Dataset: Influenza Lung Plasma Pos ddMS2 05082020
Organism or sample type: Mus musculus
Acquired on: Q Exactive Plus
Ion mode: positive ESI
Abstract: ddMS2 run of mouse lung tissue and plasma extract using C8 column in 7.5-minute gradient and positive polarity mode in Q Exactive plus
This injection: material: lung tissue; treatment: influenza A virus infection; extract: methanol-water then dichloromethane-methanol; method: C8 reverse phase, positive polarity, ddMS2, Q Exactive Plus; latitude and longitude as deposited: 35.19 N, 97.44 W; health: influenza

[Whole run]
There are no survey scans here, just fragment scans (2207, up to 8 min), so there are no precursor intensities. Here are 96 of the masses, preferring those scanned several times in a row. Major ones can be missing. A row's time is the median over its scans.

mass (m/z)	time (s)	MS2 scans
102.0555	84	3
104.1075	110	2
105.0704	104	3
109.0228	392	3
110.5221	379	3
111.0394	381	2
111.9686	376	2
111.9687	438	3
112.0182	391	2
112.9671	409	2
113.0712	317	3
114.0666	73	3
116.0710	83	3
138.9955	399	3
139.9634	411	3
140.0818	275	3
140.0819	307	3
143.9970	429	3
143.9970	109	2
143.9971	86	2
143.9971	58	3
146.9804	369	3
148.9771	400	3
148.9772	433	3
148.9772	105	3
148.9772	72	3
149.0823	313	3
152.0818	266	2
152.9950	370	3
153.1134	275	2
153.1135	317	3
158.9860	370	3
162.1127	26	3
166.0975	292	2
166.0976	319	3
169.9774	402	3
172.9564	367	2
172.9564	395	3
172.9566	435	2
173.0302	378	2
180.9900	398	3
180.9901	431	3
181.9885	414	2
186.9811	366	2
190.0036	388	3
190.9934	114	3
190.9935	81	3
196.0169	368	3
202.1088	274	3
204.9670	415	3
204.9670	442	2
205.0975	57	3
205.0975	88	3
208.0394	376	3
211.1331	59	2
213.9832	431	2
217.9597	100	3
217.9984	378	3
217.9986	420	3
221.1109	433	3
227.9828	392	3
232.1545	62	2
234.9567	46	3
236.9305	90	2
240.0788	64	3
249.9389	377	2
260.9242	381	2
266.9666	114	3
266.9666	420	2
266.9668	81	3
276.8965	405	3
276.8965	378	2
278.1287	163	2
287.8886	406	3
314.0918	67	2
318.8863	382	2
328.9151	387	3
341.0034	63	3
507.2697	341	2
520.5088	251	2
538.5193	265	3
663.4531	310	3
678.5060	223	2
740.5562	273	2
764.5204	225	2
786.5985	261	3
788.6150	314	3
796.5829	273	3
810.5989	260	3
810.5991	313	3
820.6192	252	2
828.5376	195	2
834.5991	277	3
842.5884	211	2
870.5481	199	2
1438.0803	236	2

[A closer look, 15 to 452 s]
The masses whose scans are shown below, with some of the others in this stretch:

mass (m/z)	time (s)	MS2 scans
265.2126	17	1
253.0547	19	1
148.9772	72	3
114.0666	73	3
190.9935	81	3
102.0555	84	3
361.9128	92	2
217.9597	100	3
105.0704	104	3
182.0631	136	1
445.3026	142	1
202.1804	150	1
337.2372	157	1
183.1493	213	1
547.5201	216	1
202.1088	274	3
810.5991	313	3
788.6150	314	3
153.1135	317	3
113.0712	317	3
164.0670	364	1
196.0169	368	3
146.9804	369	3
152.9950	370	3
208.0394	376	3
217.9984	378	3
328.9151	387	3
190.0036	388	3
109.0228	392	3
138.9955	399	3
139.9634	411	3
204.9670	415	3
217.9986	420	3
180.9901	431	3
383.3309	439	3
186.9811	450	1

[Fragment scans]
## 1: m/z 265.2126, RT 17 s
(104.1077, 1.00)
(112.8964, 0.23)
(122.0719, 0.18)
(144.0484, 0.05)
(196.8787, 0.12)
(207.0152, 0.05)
Fragments with one fitting formula: 122.0719 C6H8N3+, 104.1077 C5H14NO+. Commonly read as 104.1077 (choline), though other structures fit. Formula candidates: C12H29N2O4+, score 0.09. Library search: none.

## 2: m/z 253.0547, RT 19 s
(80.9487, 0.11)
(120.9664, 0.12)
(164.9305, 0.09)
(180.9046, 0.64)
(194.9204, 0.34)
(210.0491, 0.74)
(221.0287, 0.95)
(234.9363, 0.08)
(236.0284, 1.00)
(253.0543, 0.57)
Precursor loses NH3 to 236.0284, CH4O to 221.0287, HNCO to 210.0491. Formula: undetermined. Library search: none.

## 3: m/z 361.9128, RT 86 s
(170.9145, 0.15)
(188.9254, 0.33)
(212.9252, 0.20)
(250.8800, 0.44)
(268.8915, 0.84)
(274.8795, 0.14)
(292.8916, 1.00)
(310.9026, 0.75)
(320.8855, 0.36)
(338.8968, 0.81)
Likely inorganic or metal-containing ion. Confidence 0.80.

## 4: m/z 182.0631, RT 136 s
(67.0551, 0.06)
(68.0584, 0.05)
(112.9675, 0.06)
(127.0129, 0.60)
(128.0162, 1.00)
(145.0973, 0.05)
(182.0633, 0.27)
Fragments with one fitting formula: 67.0551 C5H7+. Formula: undetermined. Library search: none.

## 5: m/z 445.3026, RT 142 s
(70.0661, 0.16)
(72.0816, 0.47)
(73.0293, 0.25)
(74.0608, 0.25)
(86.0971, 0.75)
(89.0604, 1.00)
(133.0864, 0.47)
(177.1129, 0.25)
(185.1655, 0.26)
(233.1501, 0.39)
Likely formula C21H40N4O6 ([M+H]+, ion C21H41N4O6+). This scan alone may not settle the call. Confidence 0.90.
Fragment ions: m/z 233.1501 C10H21N2O4+; m/z 185.1655 C10H21N2O+; m/z 86.0971 C5H12N+; m/z 74.0608 C3H8NO+; m/z 73.0293 C3H5O2+; m/z 72.0816 C4H10N+; m/z 70.0661 C4H8N+

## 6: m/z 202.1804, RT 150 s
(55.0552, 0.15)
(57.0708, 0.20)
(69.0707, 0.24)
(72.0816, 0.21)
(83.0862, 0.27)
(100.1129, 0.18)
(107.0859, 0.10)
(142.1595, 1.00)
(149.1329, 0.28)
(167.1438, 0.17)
Composition C11H24NO2+; not identified further. This scan alone may not settle the call. Confidence 0.97.
Fragment ions: m/z 167.1438 C11H19O+ (H2O + NH3 lost); m/z 149.1329 C11H17+ (2 H2O + NH3 lost); m/z 142.1595 C9H20N+ (C2H4O2 lost); m/z 107.0859 C8H11+; m/z 100.1129 C6H14N+; m/z 83.0862 C6H11+; m/z 72.0816 C4H10N+; m/z 69.0707 C5H9+; m/z 57.0708 C4H9+; m/z 55.0552 C4H7+

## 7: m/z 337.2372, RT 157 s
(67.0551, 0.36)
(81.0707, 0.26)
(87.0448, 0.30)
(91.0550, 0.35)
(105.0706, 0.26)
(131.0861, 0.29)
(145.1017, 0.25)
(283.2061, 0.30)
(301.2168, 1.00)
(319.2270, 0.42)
Composition C20H33O4+; not identified further. Confidence 1.00.
Fragment ions: m/z 301.2168 C20H29O2+ (2 H2O lost); m/z 283.2061 C20H27O+ (3 H2O lost); m/z 145.1017 C11H13+; m/z 131.0861 C10H11+; m/z 105.0706 C8H9+; m/z 91.0550 C7H7+; m/z 87.0448 C4H7O2+; m/z 81.0707 C6H9+; m/z 67.0551 C5H7+

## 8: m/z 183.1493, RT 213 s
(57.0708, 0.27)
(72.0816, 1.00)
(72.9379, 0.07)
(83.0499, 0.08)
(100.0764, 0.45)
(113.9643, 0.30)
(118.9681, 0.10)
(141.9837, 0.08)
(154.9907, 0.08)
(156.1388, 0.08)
Fragments with one fitting formula: 100.0764 C5H10NO+, 83.0499 C5H7O+, 72.0816 C4H10N+, 57.0708 C4H9+. Formula candidates: C10H19N2O+, score 0.44. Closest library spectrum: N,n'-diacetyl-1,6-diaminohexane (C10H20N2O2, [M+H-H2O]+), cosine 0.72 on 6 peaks; too weak to name it.

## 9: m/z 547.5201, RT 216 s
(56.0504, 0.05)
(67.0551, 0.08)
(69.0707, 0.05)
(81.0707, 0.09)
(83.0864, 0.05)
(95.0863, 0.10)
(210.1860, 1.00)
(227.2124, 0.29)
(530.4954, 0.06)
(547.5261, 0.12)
Tentative composition C35H67N2O2+. This scan alone may not settle the call. Confidence 0.72.
Fragment ions: m/z 547.5261 precursor; m/z 530.4954 C35H64NO2+ (NH3 lost); m/z 227.2124 C13H27N2O+; m/z 210.1860 C13H24NO+; m/z 95.0863 C7H11+; m/z 83.0864 C6H11+; m/z 81.0707 C6H9+; m/z 69.0707 C5H9+; m/z 67.0551 C5H7+; m/z 56.0504 C3H6N+

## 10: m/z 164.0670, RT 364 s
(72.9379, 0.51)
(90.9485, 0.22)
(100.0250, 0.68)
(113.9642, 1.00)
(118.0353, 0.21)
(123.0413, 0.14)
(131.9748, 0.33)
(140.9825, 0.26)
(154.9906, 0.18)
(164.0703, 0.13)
Formula: undetermined. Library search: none.

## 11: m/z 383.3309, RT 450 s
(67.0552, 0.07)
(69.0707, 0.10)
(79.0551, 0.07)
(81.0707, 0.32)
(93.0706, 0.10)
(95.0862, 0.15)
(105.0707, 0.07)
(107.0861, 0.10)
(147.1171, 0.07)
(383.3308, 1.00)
Formula candidates: C27H43O+, score 0.81. Assuming C27H43O+: assigned ions: 147.1171 C11H15+, 107.0861 C8H11+, 105.0707 C8H9+, 95.0862 C7H11+, 93.0706 C7H9+, 81.0707 C6H9+, 79.0551 C6H7+, 69.0707 C5H9+, 67.0552 C5H7+. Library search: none.

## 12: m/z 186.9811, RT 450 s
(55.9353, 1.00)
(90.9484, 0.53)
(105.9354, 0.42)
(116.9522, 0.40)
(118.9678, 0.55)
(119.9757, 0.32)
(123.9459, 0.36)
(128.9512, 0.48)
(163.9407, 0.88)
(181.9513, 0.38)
Likely inorganic or metal-containing ion. Confidence 0.80.

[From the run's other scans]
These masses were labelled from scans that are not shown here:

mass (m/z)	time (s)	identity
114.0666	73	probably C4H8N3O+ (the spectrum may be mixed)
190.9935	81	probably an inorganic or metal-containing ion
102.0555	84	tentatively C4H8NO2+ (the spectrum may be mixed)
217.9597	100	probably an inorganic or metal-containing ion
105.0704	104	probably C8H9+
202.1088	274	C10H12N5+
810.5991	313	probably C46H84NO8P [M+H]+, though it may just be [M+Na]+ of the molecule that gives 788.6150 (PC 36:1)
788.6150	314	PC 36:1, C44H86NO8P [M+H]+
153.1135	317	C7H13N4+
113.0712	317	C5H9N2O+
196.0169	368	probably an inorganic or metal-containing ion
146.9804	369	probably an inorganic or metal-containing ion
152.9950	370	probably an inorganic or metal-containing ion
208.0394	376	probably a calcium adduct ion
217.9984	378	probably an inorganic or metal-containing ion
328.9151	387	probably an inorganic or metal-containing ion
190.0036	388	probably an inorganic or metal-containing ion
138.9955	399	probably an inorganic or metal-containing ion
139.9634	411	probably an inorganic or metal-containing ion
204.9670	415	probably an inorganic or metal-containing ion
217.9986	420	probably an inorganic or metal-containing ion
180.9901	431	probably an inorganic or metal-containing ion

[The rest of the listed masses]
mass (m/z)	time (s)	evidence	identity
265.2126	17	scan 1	unassigned
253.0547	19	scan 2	unassigned
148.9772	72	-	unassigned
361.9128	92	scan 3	probably an inorganic or metal-containing ion
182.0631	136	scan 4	unassigned
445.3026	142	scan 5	probably C21H40N4O6 [M+H]+
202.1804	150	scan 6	probably C11H24NO2+
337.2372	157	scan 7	C20H33O4+
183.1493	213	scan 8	unassigned
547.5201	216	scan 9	tentatively C35H67N2O2+
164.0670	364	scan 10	unassigned
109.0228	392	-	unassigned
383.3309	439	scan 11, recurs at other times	unassigned (perhaps background, or a peak's tail)
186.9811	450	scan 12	probably an inorganic or metal-containing ion